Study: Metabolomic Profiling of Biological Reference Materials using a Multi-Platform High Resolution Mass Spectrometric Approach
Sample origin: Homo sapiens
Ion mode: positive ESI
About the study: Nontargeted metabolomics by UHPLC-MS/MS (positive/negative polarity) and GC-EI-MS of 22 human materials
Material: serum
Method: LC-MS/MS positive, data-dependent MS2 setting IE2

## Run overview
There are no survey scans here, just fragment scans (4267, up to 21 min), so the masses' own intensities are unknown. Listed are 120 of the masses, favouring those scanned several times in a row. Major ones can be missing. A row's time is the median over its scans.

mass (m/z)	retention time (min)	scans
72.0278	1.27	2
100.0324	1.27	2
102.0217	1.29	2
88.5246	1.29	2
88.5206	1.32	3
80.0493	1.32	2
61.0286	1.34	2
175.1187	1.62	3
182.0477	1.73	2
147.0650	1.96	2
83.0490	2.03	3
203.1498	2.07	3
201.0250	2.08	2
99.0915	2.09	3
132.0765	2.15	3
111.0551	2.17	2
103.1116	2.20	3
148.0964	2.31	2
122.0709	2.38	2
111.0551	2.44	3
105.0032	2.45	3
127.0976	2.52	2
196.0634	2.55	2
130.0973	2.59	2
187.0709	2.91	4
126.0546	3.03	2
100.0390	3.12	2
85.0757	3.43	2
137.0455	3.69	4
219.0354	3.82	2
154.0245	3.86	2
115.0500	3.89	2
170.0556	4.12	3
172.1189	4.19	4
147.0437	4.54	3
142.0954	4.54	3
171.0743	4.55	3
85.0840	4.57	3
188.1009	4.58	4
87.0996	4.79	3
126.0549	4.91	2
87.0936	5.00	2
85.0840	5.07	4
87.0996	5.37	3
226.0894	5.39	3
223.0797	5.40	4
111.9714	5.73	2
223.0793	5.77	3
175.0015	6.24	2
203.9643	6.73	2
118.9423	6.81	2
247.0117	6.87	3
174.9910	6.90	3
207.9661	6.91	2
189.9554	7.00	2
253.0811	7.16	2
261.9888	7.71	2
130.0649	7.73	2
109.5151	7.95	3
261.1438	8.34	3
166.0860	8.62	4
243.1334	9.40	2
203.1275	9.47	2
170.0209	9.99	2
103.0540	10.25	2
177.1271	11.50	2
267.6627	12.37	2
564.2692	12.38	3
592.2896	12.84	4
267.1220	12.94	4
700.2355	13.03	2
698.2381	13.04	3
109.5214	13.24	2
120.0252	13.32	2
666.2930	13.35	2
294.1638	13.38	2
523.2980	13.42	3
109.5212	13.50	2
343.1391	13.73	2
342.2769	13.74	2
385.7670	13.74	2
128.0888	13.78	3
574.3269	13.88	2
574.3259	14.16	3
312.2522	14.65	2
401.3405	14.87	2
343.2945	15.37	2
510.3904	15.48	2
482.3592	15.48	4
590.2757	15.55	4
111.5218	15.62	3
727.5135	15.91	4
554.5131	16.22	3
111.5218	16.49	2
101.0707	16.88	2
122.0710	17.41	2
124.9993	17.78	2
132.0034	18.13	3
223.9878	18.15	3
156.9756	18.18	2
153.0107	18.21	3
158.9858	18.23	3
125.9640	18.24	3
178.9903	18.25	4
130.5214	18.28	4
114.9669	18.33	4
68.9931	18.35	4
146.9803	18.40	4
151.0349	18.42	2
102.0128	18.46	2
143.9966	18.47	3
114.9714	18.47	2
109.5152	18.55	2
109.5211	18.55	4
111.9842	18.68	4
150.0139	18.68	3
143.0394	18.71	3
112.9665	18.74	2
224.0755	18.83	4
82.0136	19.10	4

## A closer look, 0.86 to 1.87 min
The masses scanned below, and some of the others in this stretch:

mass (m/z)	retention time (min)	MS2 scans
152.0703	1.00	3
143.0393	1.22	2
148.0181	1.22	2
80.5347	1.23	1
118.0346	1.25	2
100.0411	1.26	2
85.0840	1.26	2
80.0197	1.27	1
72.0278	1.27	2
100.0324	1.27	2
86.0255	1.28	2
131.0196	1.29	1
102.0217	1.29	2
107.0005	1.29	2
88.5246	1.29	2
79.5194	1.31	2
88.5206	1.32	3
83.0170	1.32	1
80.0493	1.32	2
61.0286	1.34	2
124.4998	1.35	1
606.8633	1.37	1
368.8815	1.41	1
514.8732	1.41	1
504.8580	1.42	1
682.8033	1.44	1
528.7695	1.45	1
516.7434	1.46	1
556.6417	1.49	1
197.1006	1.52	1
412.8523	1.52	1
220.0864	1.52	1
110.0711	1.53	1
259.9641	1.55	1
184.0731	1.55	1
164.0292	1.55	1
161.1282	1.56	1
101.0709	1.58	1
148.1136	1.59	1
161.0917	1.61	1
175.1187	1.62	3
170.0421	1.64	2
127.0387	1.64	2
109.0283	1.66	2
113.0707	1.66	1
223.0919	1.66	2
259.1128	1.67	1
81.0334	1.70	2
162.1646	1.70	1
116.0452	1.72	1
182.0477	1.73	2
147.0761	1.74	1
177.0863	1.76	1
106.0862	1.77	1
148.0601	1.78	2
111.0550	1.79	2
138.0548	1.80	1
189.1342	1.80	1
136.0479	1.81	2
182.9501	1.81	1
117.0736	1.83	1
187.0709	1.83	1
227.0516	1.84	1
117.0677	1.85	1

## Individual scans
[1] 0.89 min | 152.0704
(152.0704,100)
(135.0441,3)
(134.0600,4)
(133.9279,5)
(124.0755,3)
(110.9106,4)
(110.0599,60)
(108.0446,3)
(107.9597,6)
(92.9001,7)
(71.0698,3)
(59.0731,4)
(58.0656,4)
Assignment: Composition C8H10NO2+; not identified further.
Peak assignments: 152.0704 = C8H10NO2+ precursor; 135.0441 = C8H7O2+ loss of NH3; 134.0600 = C8H8NO+ loss of H2O; 124.0755 = C7H10NO+ loss of CO; 110.0599 = C6H8NO+ loss of C2H2O; 108.0446 = C6H6NO+ loss of C2H4O

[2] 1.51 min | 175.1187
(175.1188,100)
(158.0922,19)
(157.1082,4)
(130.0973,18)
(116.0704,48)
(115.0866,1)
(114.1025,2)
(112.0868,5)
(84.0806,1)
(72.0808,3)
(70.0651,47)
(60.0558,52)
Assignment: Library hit: Arginine; C6H14N4O2; [M+H]+; N=C(N)NCCCC(N)C(=O)O. Belongs to Organic acids and derivatives > Carboxylic acids and derivatives.
Peak assignments: 175.1188 = C6H15N4O2+ precursor; 158.0922 = C6H12N3O2+ loss of NH3; 157.1082 = C6H13N4O+ loss of H2O; 130.0973 = C5H12N3O+ loss of CH3NO; 116.0704 = C5H10NO2+ (piece *CCCC(N)C(=O)O); 115.0866 = C5H11N2O+ loss of CH4N2O; 114.1025 = C5H12N3+ loss of CH3NO2; 112.0868 = C5H10N3+ loss of CH5NO2; 72.0808 = C4H10N+ loss of C2H5N3O2; 70.0651 = C4H8N+ loss of C2H7N3O2

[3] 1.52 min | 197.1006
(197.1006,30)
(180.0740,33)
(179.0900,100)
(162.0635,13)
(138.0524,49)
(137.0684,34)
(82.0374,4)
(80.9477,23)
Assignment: Level 2: Arginine | C6H14N4O2 | [M+Na]+ | N=C(N)NCCCC(N)C(=O)O. Class: Organic acids and derivatives / Carboxylic acids and derivatives.
Peak assignments: 197.1006 = C6H14N4NaO2+ precursor; 180.0740 = C6H11N3NaO2+ loss of NH3; 179.0900 = C6H12N4NaO+ loss of H2O; 138.0524 = C5H9NNaO2+ loss of CH5N3; 137.0684 = C5H10N2NaO+ loss of CH4N2O

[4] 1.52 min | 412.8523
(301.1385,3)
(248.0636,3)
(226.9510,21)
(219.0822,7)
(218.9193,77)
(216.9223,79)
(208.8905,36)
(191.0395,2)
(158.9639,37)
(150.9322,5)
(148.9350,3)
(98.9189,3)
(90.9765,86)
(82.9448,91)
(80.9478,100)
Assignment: Reads as inorganic or metal-containing ion.

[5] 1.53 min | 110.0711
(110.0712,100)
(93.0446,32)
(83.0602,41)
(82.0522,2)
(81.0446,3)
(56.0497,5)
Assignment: Likely formula C5H7N3 ([M+H]+, ion C5H8N3+).
Possible structures for C5H7N3 [M+H]+ (probability): 2-(1H-imidazol-5-yl)ethenamine, NC=Cc1cnc[nH]1 (7%); 3,4-diaminopyridine, N=c1cc[nH]cc1N (4%); something else (89%)
Peak assignments: 110.0712 = C5H8N3+ precursor; 93.0446 = C5H5N2+ loss of NH3; 83.0602 = C4H7N2+ loss of HCN; 81.0446 = C4H5N2+ loss of CH3N; 56.0497 = C3H6N+ loss of C2H2N2

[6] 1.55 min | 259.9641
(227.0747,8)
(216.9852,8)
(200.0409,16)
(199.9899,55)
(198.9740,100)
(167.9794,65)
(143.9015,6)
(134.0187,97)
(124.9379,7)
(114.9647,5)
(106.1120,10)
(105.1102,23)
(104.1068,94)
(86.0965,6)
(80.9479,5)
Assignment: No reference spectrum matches. No confident formula.

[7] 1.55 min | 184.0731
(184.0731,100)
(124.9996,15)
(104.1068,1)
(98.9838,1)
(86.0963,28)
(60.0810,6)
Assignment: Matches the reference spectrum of Phosphocholine. Formula C5H15NO4P, ion [M]+, structure C[N+](C)(C)CCOP(=O)(O)O. (Organonitrogen compounds).
Peak assignments: 184.0731 = C5H15NO4P+ precursor; 124.9996 = C2H6O4P+ loss of C3H9N; 104.1068 = C5H14NO+ choline; 98.9838 = H4O4P+ loss of C5H11N; 86.0963 = C5H12N+ loss of H3PO4; 60.0810 = C3H10N+ protonated trimethylamine

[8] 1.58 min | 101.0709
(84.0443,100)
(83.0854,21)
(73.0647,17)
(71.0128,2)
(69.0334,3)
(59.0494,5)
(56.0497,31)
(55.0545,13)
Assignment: Likely formula C4H8N2O ([M+H]+, ion C4H9N2O+).
Peak assignments: 84.0443 = C4H6NO+ loss of NH3; 59.0494 = C3H7O+ loss of CH2N2; 56.0497 = C3H6N+ loss of CH3NO

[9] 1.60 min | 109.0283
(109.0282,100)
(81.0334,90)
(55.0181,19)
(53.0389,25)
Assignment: Composition C6H5O2+; not identified further.
Peak assignments: 109.0282 = C6H5O2+ precursor; 81.0334 = C5H5O+ loss of CO; 55.0181 = C3H3O+ loss of C3H2O; 53.0389 = C4H5+ loss of C2O2

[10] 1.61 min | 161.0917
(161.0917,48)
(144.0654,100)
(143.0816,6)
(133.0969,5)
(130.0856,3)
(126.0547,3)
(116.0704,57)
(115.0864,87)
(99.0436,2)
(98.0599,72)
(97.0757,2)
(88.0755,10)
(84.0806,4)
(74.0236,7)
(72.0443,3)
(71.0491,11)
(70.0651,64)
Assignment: Composition C6H13N2O3+; not identified further. Likely class: Carboxylic acids and derivatives.
Possible structures for C6H12N2O3 [M+H]+ (probability): 2-amino-5-formamidopentanoic acid, NC(CCCNC=O)C(=O)O (26%); 5-amino-2-formamidopentanoic acid, NCCCC(NC=O)C(=O)O (5%); something else (69%)
Peak assignments: 161.0917 = C6H13N2O3+ precursor; 144.0654 = C6H10NO3+ loss of NH3; 143.0816 = C6H11N2O2+ loss of H2O; 133.0969 = C5H13N2O2+ loss of CO; 116.0704 = C5H10NO2+ loss of CH3NO; 115.0864 = C5H11N2O+ loss of CH2O2; 98.0599 = C5H8NO+ loss of CH5NO2; 88.0755 = C4H10NO+ loss of C2H3NO2; 84.0806 = C5H10N+ loss of CH3NO3; 74.0236 = C2H4NO2+ loss of C4H9NO; 71.0491 = C4H7O+ loss of C2H6N2O2; 70.0651 = C4H8N+ loss of C2H5NO3

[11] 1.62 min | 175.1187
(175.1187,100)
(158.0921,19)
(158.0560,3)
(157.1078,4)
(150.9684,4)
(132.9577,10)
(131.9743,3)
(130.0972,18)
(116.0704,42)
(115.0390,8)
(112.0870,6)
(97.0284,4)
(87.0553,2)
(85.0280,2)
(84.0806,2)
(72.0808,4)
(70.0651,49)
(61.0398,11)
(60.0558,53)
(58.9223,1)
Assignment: Putatively Arginine (C6H14N4O2, [M+H]+): N=C(N)NCCCC(N)C(=O)O.
Peak assignments: 175.1187 = C6H15N4O2+ precursor; 158.0921 = C6H12N3O2+ loss of NH3; 157.1078 = C6H13N4O+ loss of H2O; 130.0972 = C5H12N3O+ loss of CH3NO; 116.0704 = C5H10NO2+ (piece *CCCC(N)C(=O)O); 112.0870 = C5H10N3+ loss of CH5NO2; 72.0808 = C4H10N+ loss of C2H5N3O2; 70.0651 = C4H8N+ loss of C2H7N3O2

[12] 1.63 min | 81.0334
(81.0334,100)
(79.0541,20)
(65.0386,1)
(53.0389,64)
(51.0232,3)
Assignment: Composition C5H5O+; not identified further.
Peak assignments: 81.0334 = C5H5O+ precursor; 53.0389 = C4H5+ loss of CO; 51.0232 = C4H3+ loss of CH2O

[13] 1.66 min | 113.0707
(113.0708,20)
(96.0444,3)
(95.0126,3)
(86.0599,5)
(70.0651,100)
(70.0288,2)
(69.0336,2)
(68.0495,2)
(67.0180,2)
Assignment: Likely formula C5H8N2O ([M+H]+, ion C5H9N2O+).
Peak assignments: 113.0708 = C5H9N2O+ precursor; 86.0599 = C4H8NO+ loss of HCN; 70.0651 = C4H8N+ loss of HNCO

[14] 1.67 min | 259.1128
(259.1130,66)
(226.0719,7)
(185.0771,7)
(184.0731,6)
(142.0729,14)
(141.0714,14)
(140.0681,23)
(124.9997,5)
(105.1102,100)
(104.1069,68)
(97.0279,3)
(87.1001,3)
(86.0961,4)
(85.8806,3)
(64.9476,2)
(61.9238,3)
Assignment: Tentative composition C8H21NO6P+. The selected precursor is its M+1 isotope peak.

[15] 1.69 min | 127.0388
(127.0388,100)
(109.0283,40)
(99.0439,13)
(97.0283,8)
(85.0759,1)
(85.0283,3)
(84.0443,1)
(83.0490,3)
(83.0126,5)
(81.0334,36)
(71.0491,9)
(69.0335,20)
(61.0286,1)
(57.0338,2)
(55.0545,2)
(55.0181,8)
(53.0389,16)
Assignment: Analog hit: Monomethyl glutaric acid | COC(=O)CCCC(=O)O | [M+H-H2O]+ | delta -2.0157 | -H2. Ion formula C6H7O3+. The scaffold is a hypothesis.
Peak assignments: 127.0388 = C6H7O3+ precursor; 109.0283 = C6H5O2+ loss of H2O; 99.0439 = C5H7O2+ loss of CO; 97.0283 = C5H5O2+ loss of CH2O; 85.0283 = C4H5O2+ loss of C2H2O; 83.0490 = C5H7O+ loss of CO2; 83.0126 = C4H3O2+ loss of C2H4O; 81.0334 = C5H5O+ loss of CH2O2; 71.0491 = C4H7O+ loss of C2O2; 69.0335 = C4H5O+ loss of C2H2O2; 61.0286 = C2H5O2+ loss of C4H2O; 57.0338 = C3H5O+ loss of C3H2O2; 55.0545 = C4H7+ loss of C2O3; 55.0181 = C3H3O+ loss of C3H4O2; 53.0389 = C4H5+ loss of C2H2O3

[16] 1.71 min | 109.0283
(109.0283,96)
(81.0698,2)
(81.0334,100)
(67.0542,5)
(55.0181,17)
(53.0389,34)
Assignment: Composition C6H5O2+; not identified further.
Peak assignments: 109.0283 = C6H5O2+ precursor; 81.0334 = C5H5O+ loss of CO; 55.0181 = C3H3O+ loss of C3H2O; 53.0389 = C4H5+ loss of C2O2

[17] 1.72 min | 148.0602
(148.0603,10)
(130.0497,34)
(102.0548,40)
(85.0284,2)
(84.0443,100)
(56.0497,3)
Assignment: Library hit: glutamic acid; C5H9NO4; [M+H]+; OC(=O)C(N)CCC(=O)O. (Organic acids and derivatives / Carboxylic acids and derivatives).
Peak assignments: 148.0603 = C5H10NO4+ precursor; 130.0497 = C5H8NO3+ loss of H2O; 102.0548 = C4H8NO2+ loss of CH2O2; 85.0284 = C4H5O2+ loss of CH5NO2; 84.0443 = C4H6NO+ loss of CH2O2 + H2O; 56.0497 = C3H6N+ loss of C2H4O4

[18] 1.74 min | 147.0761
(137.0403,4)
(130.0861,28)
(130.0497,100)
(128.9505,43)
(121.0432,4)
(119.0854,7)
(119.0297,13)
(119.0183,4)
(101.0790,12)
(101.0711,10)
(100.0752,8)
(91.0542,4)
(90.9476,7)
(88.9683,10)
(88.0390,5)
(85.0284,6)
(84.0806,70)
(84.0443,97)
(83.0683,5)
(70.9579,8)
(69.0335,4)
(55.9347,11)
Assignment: Composition C5H11N2O3+; not identified further.
Possible structures for C5H10N2O3 [M+H]+ (probability): Glutamine, NC(=O)CCC(N)C(=O)O (49%); something else (51%)
Peak assignments: 130.0497 = C5H8NO3+ loss of NH3; 101.0711 = C4H9N2O+ loss of CH2O2; 88.0390 = C3H6NO2+ loss of C2H5NO; 85.0284 = C4H5O2+ loss of CH6N2O; 84.0443 = C4H6NO+ loss of CH5NO2; 69.0335 = C4H5O+ loss of CH6N2O2

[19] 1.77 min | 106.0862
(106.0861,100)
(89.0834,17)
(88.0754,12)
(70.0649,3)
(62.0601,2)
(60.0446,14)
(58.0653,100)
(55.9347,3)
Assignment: Likely formula C4H11NO2 ([M+H]+, ion C4H12NO2+).
Possible structures for C4H11NO2 [M+H]+ (probability): 2-hydroxy-N,N-dimethylethanamine oxide, C[N+](C)([O-])CCO (49%); something else (51%)
Peak assignments: 106.0861 = C4H12NO2+ precursor; 88.0754 = C4H10NO+ loss of H2O; 60.0446 = C2H6NO+ loss of C2H6O; 58.0653 = C3H8N+ loss of CH4O2

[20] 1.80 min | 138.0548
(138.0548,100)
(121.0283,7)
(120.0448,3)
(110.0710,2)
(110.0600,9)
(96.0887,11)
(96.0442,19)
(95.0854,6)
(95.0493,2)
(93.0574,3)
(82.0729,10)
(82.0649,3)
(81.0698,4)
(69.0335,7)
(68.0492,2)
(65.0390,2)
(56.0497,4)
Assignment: Composition C7H8NO2+; not identified further.
Peak assignments: 138.0548 = C7H8NO2+ precursor; 121.0283 = C7H5O2+ loss of NH3; 120.0448 = C7H6NO+ loss of H2O; 110.0600 = C6H8NO+ loss of CO; 96.0442 = C5H6NO+ loss of C2H2O; 95.0493 = C6H7O+ loss of HNCO; 93.0574 = C6H7N+•; 82.0649 = C5H8N+ loss of C2O2; 69.0335 = C4H5O+ loss of C3H3NO; 68.0492 = C4H6N+ loss of C3H2O2; 65.0390 = C5H5+ loss of C2H3NO2; 56.0497 = C3H6N+ loss of C4H2O2

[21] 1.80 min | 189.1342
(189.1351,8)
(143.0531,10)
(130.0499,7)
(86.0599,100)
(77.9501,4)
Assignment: Likely formula C7H16N4O2 ([M+H]+, ion C7H17N4O2+). Likely class: Carboxylic acids and derivatives.
Peak assignments: 189.1351 = C7H17N4O2+ precursor; 86.0599 = C4H8NO+ loss of C3H9N3O

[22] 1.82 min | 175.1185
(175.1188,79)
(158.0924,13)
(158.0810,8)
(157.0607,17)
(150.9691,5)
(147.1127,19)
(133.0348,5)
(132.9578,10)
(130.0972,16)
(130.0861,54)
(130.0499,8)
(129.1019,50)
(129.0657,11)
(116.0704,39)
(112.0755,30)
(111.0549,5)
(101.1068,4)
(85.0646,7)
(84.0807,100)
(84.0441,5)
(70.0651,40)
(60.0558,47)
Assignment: Likely formula C6H14N4O2 ([M+H]+, ion C6H15N4O2+). Likely class: Carboxylic acids and derivatives.
Possible structures for C6H14N4O2 [M+H]+ (probability): Arginine, NC(N)=NCCCC(N)C(=O)O (24%); something else (76%)
Peak assignments: 175.1188 = C6H15N4O2+ precursor; 158.0924 = C6H12N3O2+ loss of NH3; 130.0972 = C5H12N3O+ loss of CH3NO; 129.0657 = C5H9N2O2+ loss of CH6N2; 116.0704 = C5H10NO2+ loss of CH5N3; 111.0549 = C5H7N2O+; 101.1068 = C5H13N2+ loss of CH2N2O2; 84.0807 = C5H10N+ loss of CH5N3O2; 84.0441 = C4H6NO+ loss of C2H9N3O; 70.0651 = C4H8N+ loss of C2H7N3O2

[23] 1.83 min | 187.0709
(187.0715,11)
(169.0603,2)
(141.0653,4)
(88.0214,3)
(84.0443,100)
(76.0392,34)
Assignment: Composition C7H11N2O4+; not identified further.
Possible structures (probability): NC(CCC(=O)O)C(=O)NCC(=O)O as [M+H-H2O]+ (28%); Pyroglutamylglycine, O=C(O)CNC(=O)C1CCC(O)=N1 as [M+H]+ (19%); something else (53%)
Peak assignments: 187.0715 = C7H11N2O4+ precursor; 84.0443 = C4H6NO+ loss of C3H5NO3; 76.0392 = C2H6NO2+ loss of C5H5NO2

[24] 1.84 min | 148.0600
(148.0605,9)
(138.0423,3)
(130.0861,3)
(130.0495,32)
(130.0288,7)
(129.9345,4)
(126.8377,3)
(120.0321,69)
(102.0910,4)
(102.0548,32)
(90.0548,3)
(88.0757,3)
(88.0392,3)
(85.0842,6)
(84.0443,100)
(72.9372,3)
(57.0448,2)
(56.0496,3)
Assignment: Likely formula C5H9NO4 ([M+H]+, ion C5H10NO4+).
Possible structures for C5H9NO4 [M+H]+ (probability): glutamic acid, NC(CCC(=O)O)C(=O)O (26%); something else (74%)
Peak assignments: 148.0605 = C5H10NO4+ precursor; 130.0495 = C5H8NO3+ loss of H2O; 102.0548 = C4H8NO2+ loss of CH2O2; 84.0443 = C4H6NO+ loss of CH2O2 + H2O

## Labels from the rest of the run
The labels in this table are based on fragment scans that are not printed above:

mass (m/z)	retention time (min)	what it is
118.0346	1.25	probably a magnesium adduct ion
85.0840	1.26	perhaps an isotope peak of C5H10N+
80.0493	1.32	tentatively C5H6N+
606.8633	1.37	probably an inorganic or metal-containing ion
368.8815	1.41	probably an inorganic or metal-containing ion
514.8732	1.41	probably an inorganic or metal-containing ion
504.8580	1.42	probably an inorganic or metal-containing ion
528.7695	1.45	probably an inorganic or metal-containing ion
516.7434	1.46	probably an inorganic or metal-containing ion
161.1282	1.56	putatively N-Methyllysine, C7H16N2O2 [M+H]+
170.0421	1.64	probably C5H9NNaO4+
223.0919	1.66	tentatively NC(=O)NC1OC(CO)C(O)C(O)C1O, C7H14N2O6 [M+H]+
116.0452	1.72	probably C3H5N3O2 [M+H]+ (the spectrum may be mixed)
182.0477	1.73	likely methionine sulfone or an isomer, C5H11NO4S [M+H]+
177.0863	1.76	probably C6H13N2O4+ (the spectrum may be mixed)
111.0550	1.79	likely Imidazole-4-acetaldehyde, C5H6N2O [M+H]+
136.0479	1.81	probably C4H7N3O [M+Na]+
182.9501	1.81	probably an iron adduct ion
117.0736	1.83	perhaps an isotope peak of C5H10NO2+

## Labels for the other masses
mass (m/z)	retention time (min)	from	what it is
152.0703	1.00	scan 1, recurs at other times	C8H10NO2+ (perhaps background, or a peak's tail)
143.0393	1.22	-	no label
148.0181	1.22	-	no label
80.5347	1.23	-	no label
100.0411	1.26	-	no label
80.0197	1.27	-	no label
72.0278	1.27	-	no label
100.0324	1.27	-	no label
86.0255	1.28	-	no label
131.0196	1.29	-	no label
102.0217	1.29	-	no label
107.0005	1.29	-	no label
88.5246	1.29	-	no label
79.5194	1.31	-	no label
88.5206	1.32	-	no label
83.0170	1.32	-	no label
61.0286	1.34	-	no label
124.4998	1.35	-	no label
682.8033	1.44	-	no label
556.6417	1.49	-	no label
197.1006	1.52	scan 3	putatively Arginine, C6H14N4O2 [M+Na]+
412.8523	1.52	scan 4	probably an inorganic or metal-containing ion
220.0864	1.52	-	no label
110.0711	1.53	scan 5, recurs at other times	probably C5H7N3 [M+H]+ (perhaps background, or a peak's tail)
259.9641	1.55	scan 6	no label
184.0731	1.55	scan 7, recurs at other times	putatively Phosphocholine, C5H15NO4P [M]+ (perhaps background, or a peak's tail)
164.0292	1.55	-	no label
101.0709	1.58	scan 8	probably C4H8N2O [M+H]+
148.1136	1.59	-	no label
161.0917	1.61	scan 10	C6H13N2O3+
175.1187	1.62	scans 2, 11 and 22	putatively Arginine, C6H14N4O2 [M+H]+
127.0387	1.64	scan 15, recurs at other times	C6H7O3+ (perhaps background, or a peak's tail)
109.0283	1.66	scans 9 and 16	C6H5O2+
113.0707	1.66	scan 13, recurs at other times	probably C5H8N2O [M+H]+ (perhaps background, or a peak's tail)
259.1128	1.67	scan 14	perhaps an isotope peak of C8H21NO6P+
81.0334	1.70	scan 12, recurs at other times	C5H5O+ (perhaps background, or a peak's tail)
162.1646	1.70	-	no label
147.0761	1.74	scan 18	C5H11N2O3+
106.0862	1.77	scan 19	probably C4H11NO2 [M+H]+
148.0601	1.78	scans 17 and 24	putatively glutamic acid, C5H9NO4 [M+H]+
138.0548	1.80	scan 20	C7H8NO2+
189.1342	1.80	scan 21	probably C7H16N4O2 [M+H]+
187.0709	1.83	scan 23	C7H11N2O4+
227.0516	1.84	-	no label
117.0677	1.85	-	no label